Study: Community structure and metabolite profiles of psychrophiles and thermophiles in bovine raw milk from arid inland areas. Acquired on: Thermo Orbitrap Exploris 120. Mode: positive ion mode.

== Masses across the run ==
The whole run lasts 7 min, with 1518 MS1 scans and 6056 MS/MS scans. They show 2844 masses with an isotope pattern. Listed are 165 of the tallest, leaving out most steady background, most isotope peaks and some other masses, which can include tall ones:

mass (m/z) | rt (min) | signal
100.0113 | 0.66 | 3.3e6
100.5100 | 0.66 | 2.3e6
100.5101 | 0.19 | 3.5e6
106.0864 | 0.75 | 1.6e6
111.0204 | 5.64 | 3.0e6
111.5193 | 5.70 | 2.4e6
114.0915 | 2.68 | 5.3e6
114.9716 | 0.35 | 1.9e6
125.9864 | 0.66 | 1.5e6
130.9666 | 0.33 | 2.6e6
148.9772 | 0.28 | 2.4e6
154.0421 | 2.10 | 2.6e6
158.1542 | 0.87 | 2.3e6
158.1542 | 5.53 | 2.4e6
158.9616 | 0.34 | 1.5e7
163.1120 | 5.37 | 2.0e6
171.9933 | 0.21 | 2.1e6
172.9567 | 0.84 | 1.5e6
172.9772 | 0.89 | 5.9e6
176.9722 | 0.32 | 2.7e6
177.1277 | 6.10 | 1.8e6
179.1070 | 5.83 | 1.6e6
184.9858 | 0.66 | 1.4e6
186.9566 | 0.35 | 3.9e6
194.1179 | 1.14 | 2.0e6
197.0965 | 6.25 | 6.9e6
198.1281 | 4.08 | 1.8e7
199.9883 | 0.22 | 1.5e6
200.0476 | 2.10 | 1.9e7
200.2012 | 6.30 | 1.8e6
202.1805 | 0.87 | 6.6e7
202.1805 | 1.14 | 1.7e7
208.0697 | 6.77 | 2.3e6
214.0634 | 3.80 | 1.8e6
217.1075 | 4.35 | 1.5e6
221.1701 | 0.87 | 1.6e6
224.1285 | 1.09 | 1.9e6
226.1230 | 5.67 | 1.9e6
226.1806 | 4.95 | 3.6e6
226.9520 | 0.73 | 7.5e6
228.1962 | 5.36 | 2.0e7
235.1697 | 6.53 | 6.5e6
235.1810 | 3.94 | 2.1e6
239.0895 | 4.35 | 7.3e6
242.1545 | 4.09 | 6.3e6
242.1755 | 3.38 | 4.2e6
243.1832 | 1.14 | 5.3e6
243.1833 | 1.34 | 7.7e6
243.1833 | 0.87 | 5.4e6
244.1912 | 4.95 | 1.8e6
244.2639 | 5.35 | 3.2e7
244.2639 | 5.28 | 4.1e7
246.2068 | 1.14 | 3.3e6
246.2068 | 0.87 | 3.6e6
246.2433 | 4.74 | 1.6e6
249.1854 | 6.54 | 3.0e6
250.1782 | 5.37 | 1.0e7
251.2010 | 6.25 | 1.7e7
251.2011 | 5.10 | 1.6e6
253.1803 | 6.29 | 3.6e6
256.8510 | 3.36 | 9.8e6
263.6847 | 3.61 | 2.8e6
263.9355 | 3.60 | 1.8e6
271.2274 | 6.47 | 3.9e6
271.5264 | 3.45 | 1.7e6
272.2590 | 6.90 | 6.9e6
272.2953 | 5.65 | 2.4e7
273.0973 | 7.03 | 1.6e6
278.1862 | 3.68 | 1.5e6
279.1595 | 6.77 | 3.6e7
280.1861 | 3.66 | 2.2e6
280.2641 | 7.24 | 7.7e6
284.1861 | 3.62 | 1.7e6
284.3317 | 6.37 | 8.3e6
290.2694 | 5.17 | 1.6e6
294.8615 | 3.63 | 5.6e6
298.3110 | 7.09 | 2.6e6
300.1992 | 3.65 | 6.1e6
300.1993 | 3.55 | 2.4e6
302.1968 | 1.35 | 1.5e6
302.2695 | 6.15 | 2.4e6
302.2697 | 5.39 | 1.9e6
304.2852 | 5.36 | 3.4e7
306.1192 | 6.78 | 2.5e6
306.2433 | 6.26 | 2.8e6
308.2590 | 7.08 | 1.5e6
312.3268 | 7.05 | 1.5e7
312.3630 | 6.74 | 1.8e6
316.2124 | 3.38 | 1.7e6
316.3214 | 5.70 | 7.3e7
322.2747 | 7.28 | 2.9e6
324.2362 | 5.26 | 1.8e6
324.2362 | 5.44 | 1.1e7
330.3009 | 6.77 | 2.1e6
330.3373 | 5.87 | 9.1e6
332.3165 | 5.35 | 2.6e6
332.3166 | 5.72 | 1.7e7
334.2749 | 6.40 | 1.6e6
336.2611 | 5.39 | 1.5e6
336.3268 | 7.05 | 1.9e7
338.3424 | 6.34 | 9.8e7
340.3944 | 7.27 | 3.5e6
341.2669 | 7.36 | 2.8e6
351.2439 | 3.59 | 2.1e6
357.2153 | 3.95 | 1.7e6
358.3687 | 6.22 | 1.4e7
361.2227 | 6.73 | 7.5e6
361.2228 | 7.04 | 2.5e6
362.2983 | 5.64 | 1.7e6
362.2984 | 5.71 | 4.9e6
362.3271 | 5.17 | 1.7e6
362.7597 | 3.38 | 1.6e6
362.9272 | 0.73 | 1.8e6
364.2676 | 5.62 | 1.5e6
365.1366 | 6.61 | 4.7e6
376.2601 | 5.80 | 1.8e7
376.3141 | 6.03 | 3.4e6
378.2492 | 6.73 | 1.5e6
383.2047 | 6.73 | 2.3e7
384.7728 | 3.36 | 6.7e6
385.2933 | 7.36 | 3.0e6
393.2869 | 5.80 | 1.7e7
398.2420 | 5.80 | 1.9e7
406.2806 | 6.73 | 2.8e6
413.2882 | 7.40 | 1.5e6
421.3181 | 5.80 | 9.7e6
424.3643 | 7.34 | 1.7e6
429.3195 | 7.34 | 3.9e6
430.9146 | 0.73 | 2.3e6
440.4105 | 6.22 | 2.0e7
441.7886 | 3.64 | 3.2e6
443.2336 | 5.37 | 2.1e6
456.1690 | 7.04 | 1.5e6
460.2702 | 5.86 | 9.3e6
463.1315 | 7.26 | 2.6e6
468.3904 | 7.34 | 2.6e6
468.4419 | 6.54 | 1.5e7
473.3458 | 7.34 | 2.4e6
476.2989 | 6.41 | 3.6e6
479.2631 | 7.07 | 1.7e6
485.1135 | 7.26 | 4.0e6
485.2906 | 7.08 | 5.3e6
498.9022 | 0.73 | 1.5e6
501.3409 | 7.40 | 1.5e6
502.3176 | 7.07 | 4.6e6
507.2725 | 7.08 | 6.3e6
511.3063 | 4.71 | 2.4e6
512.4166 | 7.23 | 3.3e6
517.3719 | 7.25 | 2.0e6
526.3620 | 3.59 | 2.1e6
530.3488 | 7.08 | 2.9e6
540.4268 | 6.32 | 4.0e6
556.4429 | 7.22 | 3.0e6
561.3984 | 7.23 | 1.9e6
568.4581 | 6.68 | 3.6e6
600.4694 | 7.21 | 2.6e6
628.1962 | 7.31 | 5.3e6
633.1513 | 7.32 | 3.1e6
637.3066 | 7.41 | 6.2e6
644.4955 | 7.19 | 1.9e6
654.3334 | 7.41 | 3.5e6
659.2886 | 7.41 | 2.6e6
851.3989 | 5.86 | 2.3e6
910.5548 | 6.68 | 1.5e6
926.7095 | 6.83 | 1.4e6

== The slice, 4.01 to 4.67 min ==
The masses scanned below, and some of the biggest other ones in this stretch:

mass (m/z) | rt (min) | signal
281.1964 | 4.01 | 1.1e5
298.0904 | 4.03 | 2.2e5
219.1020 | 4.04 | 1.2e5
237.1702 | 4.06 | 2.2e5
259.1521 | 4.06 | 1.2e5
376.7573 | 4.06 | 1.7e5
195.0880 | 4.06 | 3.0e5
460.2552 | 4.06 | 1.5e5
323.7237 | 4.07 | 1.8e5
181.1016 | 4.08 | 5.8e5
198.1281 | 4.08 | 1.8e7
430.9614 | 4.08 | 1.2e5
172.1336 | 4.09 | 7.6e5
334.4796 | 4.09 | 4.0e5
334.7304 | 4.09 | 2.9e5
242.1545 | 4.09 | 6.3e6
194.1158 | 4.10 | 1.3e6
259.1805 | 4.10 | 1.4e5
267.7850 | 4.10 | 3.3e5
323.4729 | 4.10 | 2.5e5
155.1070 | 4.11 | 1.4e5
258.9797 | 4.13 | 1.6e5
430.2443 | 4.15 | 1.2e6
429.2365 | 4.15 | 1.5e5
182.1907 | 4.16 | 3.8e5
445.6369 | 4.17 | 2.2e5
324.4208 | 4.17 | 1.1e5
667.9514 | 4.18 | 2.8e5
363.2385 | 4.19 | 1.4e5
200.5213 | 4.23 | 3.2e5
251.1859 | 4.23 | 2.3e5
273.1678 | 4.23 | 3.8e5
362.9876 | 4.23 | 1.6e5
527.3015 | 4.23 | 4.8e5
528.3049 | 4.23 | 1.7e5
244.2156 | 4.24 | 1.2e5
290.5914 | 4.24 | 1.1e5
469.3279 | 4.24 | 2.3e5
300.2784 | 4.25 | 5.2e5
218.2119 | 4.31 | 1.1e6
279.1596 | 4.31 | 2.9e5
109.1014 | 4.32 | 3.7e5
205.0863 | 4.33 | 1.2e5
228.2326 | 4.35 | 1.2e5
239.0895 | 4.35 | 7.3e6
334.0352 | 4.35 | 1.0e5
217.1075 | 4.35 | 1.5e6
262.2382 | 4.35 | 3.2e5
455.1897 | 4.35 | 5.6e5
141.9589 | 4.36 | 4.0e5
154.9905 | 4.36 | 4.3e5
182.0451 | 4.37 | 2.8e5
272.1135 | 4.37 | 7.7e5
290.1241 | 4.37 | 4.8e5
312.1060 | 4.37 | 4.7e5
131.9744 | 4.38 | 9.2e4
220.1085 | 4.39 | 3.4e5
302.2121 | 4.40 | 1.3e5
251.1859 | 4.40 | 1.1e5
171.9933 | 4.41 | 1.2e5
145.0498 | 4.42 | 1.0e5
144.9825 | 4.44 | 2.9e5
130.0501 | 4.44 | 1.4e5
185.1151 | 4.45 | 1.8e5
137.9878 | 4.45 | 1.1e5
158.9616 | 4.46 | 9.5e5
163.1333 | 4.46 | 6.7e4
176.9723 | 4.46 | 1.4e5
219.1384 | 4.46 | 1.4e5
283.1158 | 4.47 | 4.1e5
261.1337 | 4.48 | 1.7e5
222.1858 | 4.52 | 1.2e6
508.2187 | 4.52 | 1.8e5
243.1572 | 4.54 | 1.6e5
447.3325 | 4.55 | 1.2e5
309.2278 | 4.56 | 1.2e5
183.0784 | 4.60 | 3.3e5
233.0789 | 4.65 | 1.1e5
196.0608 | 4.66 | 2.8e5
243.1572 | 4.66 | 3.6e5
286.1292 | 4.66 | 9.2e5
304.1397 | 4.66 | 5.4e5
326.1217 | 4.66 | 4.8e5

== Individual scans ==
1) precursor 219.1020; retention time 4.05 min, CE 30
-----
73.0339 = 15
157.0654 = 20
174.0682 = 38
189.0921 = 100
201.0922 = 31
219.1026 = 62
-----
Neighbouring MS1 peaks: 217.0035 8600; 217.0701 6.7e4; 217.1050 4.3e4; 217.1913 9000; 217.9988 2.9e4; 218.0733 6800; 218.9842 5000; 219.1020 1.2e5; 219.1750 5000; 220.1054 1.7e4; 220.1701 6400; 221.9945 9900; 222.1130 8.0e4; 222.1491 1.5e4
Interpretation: Ion formula C13H15O3+; adduct and structure open.
Fragment ions:
- m/z 157.0654 C11H9O+ (C2H6O2 lost)
- m/z 174.0682 C11H10O2+•
- m/z 189.0921 C12H13O2+ (CH2O lost)
- m/z 201.0922 C13H13O2+ (H2O lost)
- m/z 219.1026 precursor

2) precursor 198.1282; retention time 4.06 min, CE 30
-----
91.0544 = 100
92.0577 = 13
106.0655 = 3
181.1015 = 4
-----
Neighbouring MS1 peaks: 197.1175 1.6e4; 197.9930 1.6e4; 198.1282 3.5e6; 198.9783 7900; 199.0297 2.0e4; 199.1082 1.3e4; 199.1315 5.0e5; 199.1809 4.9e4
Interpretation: Ion formula C14H16N+; adduct and structure open.
Fragment ions:
- m/z 91.0544 C7H7+
- m/z 181.1015 C14H13+ (NH3 lost)

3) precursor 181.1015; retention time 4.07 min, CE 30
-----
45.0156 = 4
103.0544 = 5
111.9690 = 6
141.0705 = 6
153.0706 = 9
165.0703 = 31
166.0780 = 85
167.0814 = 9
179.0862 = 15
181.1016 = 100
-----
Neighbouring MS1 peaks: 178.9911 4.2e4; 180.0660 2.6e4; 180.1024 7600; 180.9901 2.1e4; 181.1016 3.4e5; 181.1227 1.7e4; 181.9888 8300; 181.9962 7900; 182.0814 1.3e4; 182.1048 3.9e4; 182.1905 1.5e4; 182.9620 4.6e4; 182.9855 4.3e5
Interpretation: Ion formula C14H13+; adduct and structure open.
Fragment ions:
- m/z 103.0544 C8H7+ (C6H6 lost)
- m/z 141.0705 C11H9+ (C3H4 lost)
- m/z 153.0706 C12H9+ (C2H4 lost)
- m/z 165.0703 C13H9+ (CH4 lost)
- m/z 166.0780 C13H10+•
- m/z 181.1016 precursor

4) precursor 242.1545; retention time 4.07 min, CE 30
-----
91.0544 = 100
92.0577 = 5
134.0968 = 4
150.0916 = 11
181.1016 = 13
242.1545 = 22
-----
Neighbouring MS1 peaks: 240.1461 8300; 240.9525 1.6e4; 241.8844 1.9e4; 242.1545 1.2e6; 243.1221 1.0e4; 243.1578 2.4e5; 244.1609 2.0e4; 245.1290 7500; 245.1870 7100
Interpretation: Ion formula C16H20NO+; adduct and structure open. Likely class: Benzene and substituted derivatives.
Fragment ions:
- m/z 91.0544 C7H7+
- m/z 134.0968 C9H12N+
- m/z 150.0916 C9H12NO+ (C7H8 lost)
- m/z 181.1016 C14H13+ (C2H7NO lost)
- m/z 242.1545 precursor

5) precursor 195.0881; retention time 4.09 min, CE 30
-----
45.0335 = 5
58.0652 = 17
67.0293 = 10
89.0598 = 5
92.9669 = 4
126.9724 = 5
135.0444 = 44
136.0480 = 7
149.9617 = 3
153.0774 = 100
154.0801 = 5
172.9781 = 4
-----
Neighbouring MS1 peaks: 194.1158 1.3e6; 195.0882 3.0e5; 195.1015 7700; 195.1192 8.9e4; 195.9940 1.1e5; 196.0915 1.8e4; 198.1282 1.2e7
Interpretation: Ion formula C8H11N4O2+; adduct and structure open.
Fragment ions:
- m/z 45.0335 C2H5O+
- m/z 58.0652 C3H8N+
- m/z 67.0293 C3H3N2+
- m/z 153.0774 C6H9N4O+ (C2H2O lost)

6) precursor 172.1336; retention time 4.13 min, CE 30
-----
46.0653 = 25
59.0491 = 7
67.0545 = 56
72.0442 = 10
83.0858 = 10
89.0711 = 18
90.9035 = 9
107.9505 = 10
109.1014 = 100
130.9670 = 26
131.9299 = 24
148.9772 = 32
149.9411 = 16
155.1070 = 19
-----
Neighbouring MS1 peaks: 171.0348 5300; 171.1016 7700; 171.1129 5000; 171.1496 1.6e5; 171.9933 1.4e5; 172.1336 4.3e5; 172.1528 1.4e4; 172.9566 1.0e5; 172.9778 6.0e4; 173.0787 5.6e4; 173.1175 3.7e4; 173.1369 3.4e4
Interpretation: Ion formula C9H18NO2+; adduct and structure open.
Fragment ions:
- m/z 59.0491 C3H7O+
- m/z 67.0545 C5H7+
- m/z 83.0858 C6H11+ (C3H7NO2 lost)
- m/z 109.1014 C8H13+ (CH5NO2 lost)
- m/z 155.1070 C9H15O2+ (NH3 lost)

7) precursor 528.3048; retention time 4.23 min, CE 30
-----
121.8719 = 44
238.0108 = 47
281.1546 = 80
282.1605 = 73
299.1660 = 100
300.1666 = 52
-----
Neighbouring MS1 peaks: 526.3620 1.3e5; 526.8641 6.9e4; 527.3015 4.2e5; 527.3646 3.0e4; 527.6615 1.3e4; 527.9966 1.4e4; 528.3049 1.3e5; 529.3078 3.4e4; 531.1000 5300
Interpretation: Tentative composition C31H43O7+. The selected precursor is its M+1 isotope peak.

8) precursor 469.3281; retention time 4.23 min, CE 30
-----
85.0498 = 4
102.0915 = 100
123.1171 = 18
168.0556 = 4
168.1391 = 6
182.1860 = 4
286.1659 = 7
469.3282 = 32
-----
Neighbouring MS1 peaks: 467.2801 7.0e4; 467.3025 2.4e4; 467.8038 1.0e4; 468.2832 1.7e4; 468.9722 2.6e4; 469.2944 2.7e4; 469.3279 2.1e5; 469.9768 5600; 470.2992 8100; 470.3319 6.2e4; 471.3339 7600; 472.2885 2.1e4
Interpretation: Tentative composition C25H45N2O6+.
Fragment ions:
- m/z 102.0915 C5H12NO+
- m/z 123.1171 C9H15+
- m/z 168.1391 C10H18NO+
- m/z 286.1659 C14H24NO5+
- m/z 469.3282 precursor

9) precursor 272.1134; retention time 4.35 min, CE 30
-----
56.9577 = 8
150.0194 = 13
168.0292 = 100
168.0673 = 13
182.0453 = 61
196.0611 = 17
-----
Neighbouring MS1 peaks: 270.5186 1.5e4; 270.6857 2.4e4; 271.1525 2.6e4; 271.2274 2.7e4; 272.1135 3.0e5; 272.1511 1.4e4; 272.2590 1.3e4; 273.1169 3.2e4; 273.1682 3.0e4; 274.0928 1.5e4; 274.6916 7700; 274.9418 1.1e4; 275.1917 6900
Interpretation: C12H18NO6+; most likely C12H17NO6 as [M+H]+. No structure assigned.
Fragment ions:
- m/z 168.0292 C7H6NO4+
- m/z 182.0453 C8H8NO4+ (C4H10O2 lost)
- m/z 196.0611 C9H10NO4+ (C3H8O2 lost)

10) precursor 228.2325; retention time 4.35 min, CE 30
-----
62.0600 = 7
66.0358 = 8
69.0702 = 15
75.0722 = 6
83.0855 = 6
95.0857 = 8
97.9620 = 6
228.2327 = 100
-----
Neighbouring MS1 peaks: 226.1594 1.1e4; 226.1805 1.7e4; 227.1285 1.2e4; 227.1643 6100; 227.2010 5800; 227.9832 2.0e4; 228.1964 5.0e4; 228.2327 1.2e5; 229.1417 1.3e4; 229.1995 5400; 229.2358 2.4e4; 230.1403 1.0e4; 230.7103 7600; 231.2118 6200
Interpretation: Tentative composition C14H30NO+.
Fragment ions:
- m/z 62.0600 C2H8NO+
- m/z 69.0702 C5H9+
- m/z 83.0855 C6H11+
- m/z 95.0857 C7H11+
- m/z 228.2327 precursor

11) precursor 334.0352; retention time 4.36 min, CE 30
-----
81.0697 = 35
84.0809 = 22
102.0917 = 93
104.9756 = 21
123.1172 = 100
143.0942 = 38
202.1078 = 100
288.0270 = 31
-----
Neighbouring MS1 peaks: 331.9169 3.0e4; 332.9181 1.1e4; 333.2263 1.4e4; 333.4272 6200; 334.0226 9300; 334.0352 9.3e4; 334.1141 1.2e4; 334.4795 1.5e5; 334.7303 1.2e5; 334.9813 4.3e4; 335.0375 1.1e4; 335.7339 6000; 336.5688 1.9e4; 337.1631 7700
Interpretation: No formula scored well. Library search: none. The spectrum may be mixed.

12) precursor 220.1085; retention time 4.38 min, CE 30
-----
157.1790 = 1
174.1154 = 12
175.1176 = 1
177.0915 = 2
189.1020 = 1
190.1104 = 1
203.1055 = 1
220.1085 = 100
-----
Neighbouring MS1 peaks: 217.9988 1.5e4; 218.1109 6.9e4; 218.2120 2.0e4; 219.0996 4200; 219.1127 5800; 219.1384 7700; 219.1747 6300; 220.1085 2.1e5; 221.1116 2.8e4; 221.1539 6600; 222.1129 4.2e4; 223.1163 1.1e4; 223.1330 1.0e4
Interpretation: C11H14N3O2+; most likely C11H13N3O2 as [M+H]+. No structure assigned.

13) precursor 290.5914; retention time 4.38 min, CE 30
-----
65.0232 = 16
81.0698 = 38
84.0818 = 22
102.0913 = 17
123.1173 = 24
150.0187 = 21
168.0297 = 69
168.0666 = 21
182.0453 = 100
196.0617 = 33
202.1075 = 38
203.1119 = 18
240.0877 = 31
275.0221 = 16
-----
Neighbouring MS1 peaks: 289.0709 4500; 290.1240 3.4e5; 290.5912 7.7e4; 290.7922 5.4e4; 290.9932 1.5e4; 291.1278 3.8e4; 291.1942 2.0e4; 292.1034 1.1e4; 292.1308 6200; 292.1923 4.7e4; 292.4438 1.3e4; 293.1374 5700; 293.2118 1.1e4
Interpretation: No formula scored well. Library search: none. The spectrum may be mixed.

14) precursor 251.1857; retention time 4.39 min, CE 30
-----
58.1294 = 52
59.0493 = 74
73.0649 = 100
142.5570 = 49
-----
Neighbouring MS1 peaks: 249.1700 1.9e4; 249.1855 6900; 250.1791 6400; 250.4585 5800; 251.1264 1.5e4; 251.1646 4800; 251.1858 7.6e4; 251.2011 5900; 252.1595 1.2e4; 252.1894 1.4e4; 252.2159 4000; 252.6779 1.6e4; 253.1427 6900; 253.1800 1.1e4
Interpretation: Ion formula C12H27O5+; adduct and structure open. This scan alone may not settle the call.
Ranked candidates for C12H26O5 [M+H]+:
- Tetrapropylene glycol, CC(O)COC(C)COC(C)COC(C)CO, p=20%
- CC(O)COC(C)COCC(C)OCC(C)O, p=4%
- something else, p=76%
Fragment ions:
- m/z 59.0493 C3H7O+
- m/z 73.0649 C4H9O+

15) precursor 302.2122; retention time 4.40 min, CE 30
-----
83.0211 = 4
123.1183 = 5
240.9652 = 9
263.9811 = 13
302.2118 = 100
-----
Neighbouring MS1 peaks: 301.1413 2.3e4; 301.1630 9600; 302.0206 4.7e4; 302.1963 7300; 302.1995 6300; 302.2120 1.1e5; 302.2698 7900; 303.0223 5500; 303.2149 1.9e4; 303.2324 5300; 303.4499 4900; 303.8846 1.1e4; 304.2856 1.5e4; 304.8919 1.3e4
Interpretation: Tentative composition C19H28NO2+.

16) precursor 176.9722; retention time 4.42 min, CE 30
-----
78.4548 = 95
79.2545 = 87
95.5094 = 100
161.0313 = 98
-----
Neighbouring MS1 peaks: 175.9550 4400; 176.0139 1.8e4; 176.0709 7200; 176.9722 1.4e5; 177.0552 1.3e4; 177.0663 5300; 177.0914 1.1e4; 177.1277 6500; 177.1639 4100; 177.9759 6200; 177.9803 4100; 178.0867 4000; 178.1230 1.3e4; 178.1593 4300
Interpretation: Reads as inorganic or metal-containing ion. This scan alone may not settle the call.

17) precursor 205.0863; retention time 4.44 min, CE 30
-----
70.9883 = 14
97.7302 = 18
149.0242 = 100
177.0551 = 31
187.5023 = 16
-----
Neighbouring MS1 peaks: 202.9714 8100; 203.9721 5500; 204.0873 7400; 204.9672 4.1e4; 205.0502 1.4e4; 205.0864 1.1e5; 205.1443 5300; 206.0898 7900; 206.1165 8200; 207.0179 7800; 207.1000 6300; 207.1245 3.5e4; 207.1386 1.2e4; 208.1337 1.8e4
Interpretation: Ion formula C12H13O3+; adduct and structure open.
Fragment ions:
- m/z 149.0242 C8H5O3+ (C4H8 lost)
- m/z 177.0551 C10H9O3+ (C2H4 lost)

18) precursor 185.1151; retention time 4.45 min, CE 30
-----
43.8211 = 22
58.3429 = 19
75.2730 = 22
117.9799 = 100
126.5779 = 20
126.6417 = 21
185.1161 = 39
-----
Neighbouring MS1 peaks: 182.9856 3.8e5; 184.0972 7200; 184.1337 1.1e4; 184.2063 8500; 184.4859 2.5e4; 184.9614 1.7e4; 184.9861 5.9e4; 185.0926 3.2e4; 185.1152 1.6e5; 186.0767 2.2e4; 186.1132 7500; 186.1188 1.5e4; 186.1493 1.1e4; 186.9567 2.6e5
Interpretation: Tentative composition C8H18NaO3+. Another ion of the same compound would help confirm this. Some main peaks are unassigned, so the spectrum may be mixed.

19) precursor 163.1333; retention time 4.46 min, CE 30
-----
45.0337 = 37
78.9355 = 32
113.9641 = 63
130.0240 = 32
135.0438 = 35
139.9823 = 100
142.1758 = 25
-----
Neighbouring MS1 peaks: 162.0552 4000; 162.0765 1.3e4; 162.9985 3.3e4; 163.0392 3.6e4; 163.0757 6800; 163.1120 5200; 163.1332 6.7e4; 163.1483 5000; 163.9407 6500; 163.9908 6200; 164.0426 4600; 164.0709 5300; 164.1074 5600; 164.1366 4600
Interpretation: Tentative composition C8H19O3+. This scan alone may not settle the call. Some main peaks are unassigned, so the spectrum may be mixed. The spectrum may be mixed.

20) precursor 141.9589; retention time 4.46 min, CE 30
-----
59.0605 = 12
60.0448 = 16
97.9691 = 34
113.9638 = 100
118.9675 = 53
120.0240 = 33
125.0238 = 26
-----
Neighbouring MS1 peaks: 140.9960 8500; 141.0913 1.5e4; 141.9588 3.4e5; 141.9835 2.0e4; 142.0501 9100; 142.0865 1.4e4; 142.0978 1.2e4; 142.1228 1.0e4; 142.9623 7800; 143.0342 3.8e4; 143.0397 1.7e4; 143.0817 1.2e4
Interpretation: Reads as inorganic or metal-containing ion.

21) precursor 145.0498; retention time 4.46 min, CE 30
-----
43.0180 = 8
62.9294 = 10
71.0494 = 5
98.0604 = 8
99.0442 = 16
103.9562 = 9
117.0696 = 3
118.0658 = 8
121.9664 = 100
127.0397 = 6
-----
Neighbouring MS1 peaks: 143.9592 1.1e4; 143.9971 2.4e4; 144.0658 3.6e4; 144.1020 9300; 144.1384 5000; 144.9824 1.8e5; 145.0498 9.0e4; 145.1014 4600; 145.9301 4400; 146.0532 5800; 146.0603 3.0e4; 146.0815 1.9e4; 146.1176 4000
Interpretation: Ion formula C6H9O4+; adduct and structure open. Some main peaks are unassigned, so the spectrum may be mixed. The spectrum may be mixed.

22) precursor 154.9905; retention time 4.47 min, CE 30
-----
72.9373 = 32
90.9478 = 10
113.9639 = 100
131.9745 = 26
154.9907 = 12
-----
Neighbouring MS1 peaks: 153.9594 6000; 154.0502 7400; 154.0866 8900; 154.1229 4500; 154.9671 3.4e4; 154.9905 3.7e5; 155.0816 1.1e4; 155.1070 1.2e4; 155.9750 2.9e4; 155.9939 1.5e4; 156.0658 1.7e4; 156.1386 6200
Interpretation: Reads as inorganic or metal-containing ion.

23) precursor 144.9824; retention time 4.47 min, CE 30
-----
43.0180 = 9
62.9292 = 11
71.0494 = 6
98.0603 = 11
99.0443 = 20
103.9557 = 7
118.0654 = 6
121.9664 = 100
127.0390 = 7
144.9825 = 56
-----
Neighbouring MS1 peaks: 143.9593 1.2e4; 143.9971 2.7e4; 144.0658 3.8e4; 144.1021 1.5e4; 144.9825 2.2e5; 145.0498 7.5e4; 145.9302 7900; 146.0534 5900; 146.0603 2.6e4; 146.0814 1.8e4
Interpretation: Reads as inorganic or metal-containing ion. This scan alone may not settle the call.

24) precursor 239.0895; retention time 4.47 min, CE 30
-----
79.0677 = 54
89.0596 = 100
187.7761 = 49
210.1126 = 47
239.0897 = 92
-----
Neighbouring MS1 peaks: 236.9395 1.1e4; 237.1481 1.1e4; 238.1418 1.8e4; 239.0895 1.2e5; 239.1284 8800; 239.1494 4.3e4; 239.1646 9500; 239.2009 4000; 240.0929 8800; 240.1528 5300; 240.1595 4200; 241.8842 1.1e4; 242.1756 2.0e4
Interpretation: Tentative composition C10H16NaO5+. This scan alone may not settle the call.

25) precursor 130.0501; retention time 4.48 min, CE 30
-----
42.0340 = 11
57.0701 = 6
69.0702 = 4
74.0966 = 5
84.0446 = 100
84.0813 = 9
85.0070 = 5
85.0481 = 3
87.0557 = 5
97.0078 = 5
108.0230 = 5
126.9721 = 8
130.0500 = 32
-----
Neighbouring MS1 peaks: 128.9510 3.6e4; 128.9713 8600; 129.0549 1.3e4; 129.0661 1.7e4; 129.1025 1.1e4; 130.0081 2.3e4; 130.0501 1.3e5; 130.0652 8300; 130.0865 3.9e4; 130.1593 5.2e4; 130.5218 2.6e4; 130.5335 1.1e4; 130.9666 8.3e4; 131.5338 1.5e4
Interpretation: C5H8NO3+; most likely C5H7NO3 as [M+H]+. No structure assigned. Likely class: Carboxylic acids and derivatives. The spectrum may be mixed.
Fragment ions:
- m/z 42.0340 C2H4N+ (C3H4O3 lost)
- m/z 84.0446 C4H6NO+ (CH2O2 lost)
- m/z 130.0500 precursor

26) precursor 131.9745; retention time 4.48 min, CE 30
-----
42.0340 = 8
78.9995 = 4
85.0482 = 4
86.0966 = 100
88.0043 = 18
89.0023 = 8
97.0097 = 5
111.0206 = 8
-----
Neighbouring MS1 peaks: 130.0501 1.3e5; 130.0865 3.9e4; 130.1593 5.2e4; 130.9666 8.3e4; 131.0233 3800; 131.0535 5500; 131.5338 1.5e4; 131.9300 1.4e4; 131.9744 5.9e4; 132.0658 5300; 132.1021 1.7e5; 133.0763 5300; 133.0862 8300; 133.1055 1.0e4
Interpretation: No formula scored well. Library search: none. The spectrum may be mixed.

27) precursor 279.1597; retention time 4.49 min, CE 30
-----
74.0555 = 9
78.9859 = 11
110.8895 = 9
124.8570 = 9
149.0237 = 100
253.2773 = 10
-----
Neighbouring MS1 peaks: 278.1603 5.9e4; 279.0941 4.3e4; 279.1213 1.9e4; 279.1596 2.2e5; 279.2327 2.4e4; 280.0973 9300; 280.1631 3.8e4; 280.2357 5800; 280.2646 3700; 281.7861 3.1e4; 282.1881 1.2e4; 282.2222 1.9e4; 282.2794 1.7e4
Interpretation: C16H23O4+; most likely C16H22O4 as [M+H]+. No structure assigned. Likely class: Benzene and substituted derivatives.
Fragment ions:
- m/z 149.0237 C8H5O3+

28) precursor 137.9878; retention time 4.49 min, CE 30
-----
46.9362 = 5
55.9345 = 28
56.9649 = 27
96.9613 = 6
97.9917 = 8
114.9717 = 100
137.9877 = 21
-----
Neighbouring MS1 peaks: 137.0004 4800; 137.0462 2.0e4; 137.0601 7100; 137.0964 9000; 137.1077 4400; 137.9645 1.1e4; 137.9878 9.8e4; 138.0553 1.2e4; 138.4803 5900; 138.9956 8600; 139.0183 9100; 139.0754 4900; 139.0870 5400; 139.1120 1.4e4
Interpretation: Reads as inorganic or metal-containing ion.

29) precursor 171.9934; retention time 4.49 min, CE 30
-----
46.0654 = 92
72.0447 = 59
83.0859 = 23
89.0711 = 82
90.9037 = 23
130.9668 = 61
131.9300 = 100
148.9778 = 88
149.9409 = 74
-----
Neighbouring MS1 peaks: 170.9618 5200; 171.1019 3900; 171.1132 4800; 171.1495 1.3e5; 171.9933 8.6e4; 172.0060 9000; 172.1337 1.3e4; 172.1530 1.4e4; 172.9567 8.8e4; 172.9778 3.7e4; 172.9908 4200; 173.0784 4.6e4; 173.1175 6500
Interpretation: Reads as inorganic or metal-containing ion. This scan alone may not settle the call.

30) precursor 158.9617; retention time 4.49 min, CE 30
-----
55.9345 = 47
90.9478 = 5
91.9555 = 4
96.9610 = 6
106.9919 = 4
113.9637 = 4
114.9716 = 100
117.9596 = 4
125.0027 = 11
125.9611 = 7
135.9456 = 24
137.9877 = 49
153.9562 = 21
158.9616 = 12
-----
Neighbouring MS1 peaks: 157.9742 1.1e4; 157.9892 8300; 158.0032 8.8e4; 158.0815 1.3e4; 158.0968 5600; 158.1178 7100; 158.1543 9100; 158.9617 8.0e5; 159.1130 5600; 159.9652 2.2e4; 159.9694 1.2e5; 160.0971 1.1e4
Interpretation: Reads as salt cluster ion.

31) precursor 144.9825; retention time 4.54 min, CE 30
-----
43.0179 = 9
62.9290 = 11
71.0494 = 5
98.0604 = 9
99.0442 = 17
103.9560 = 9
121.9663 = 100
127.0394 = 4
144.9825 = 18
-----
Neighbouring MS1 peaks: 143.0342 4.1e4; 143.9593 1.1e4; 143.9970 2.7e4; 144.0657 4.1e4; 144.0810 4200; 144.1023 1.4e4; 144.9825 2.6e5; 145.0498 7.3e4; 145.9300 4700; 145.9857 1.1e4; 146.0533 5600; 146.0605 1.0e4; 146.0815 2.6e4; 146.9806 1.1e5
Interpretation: Reads as inorganic or metal-containing ion. This scan alone may not settle the call.

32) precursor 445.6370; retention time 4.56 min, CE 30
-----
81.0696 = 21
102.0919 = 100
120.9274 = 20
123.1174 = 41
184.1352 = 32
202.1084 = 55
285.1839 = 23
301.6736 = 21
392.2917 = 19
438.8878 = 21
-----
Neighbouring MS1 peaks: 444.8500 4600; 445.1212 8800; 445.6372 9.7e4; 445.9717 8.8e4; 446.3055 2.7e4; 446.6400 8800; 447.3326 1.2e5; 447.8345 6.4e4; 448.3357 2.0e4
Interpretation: No formula scored well. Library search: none. The spectrum may be mixed.

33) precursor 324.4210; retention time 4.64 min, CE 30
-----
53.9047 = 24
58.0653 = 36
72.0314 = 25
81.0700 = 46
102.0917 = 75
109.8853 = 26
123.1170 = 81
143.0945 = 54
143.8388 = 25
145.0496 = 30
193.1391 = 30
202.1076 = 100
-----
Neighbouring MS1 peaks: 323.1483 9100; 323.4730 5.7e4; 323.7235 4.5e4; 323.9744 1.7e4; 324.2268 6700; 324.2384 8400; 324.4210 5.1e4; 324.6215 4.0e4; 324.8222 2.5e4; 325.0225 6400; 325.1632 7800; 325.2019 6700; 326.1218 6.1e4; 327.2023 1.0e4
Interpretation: No formula scored well. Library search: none. The spectrum may be mixed.

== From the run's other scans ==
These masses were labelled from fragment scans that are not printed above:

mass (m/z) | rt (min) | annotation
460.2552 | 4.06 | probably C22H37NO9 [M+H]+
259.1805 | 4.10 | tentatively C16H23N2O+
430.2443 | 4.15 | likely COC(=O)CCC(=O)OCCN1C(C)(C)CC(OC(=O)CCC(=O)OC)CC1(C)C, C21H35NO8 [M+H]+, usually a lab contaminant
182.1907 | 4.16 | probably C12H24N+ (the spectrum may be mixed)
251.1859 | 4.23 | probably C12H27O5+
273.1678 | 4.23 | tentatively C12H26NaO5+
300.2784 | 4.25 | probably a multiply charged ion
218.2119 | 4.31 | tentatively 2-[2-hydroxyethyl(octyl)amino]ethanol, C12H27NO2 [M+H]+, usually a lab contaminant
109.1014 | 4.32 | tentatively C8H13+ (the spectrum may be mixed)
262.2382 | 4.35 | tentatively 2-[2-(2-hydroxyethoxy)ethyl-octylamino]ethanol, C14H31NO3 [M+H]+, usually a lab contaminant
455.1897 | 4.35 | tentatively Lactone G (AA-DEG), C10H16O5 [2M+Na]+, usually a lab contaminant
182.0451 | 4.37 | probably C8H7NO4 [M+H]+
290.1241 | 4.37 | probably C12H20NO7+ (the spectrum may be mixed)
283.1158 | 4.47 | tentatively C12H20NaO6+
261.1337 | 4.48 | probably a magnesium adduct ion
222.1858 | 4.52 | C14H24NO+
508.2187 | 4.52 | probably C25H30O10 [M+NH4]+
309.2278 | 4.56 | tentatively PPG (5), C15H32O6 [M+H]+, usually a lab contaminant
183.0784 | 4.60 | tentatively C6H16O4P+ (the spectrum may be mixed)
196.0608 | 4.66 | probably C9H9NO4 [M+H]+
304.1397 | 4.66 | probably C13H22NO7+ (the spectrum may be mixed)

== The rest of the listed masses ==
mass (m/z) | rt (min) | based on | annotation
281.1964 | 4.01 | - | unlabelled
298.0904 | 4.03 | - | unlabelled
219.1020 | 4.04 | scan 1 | C13H15O3+
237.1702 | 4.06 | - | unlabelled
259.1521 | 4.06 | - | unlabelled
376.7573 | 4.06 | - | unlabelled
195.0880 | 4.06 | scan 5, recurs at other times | C8H11N4O2+ (perhaps background, or a peak's tail)
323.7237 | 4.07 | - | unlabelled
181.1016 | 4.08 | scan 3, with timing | C14H13+, probably an in-source fragment of the molecule that gives 242.1545 (C16H20NO+)
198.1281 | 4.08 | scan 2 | C14H16N+
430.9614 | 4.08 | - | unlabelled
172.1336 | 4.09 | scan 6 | C9H18NO2+, which with 194.1158 and 155.1070 fits [M+H]+ of C9H17NO2
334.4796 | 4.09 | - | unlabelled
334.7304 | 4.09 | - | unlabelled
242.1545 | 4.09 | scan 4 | C16H20NO+
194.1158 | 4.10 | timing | probably [M+Na]+ of the molecule that gives 172.1336 (C9H17NO2)
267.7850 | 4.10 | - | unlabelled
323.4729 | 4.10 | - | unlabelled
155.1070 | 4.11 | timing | probably [M+H-NH3]+ of the molecule that gives 172.1336 (C9H17NO2)
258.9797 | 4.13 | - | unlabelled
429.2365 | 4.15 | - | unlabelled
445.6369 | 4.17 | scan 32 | unlabelled
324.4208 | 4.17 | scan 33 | unlabelled
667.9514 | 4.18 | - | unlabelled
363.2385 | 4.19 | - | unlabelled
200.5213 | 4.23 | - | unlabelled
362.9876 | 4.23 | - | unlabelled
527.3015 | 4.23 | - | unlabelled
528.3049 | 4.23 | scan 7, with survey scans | probably an isotope peak of 527.3015
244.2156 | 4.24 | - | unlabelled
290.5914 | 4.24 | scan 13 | unlabelled
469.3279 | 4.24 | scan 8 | tentatively C25H45N2O6+
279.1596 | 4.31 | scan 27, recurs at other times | probably C16H22O4 [M+H]+ (perhaps background, or a peak's tail)
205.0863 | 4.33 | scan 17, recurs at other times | C12H13O3+ (perhaps background, or a peak's tail)
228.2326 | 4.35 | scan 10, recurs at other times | tentatively C14H30NO+ (perhaps background, or a peak's tail)
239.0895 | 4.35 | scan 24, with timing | probably [M+Na]+ of the molecule that gives 455.1897 (tentatively Lactone G (AA-DEG)), usually a lab contaminant
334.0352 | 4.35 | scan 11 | unlabelled
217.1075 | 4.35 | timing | probably [M+H]+ of the molecule that gives 455.1897 (tentatively Lactone G (AA-DEG)), usually a lab contaminant
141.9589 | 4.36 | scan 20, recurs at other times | probably an inorganic or metal-containing ion (perhaps background, or a peak's tail)
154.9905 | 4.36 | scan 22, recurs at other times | probably an inorganic or metal-containing ion (perhaps background, or a peak's tail)
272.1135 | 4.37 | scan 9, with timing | probably [M+H-H2O]+ of the molecule that gives 290.1241 (C12H19NO7)
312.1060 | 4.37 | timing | probably [M+Na]+ of the molecule that gives 290.1241 (C12H19NO7)
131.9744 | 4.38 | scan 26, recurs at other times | unlabelled (perhaps background, or a peak's tail)
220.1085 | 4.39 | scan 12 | probably C11H13N3O2 [M+H]+
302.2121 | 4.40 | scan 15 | tentatively C19H28NO2+
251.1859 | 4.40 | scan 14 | probably C12H27O5+
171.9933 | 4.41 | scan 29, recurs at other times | probably an inorganic or metal-containing ion (perhaps background, or a peak's tail)
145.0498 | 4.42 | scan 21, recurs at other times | probably C6H9O4+ (the spectrum may be mixed) (perhaps background, or a peak's tail)
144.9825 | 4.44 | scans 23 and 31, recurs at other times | probably an inorganic or metal-containing ion (perhaps background, or a peak's tail)
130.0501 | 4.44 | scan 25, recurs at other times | probably C5H7NO3 [M+H]+ (the spectrum may be mixed) (perhaps background, or a peak's tail)
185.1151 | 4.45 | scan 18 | tentatively C8H18NaO3+ (the spectrum may be mixed)
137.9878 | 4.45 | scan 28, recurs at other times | probably an inorganic or metal-containing ion (perhaps background, or a peak's tail)
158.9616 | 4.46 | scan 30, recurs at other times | probably a salt cluster ion (perhaps background, or a peak's tail)
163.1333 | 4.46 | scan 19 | tentatively C8H19O3+ (the spectrum may be mixed)
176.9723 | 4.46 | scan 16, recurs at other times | probably an inorganic or metal-containing ion (perhaps background, or a peak's tail)
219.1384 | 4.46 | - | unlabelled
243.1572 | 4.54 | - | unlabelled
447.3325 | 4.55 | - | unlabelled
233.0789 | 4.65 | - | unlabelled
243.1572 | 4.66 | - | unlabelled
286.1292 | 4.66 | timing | probably [M+H-H2O]+ of the molecule that gives 304.1397 (C13H21NO7)
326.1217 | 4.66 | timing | probably [M+Na]+ of the molecule that gives 304.1397 (C13H21NO7)

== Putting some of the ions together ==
- At 4.09 min, 3 masses probably come from one molecule, C9H17NO2: 172.1336 [M+H]+, 194.1158 [M+Na]+ and 155.1070 [M+H-NH3]+.
- At 4.35 min, 3 masses probably come from one molecule, tentatively Lactone G (AA-DEG) (C10H16O5), usually a lab contaminant: 455.1897 [2M+Na]+, 217.1075 [M+H]+ and 239.0895 [M+Na]+.
- At 4.37 min, 3 masses probably come from one molecule, C12H19NO7: 290.1241 [M+H]+, 312.1060 [M+Na]+ and 272.1135 [M+H-H2O]+.
- At 4.66 min, 3 masses probably come from one molecule, C13H21NO7: 304.1397 [M+H]+, 326.1217 [M+Na]+ and 286.1292 [M+H-H2O]+.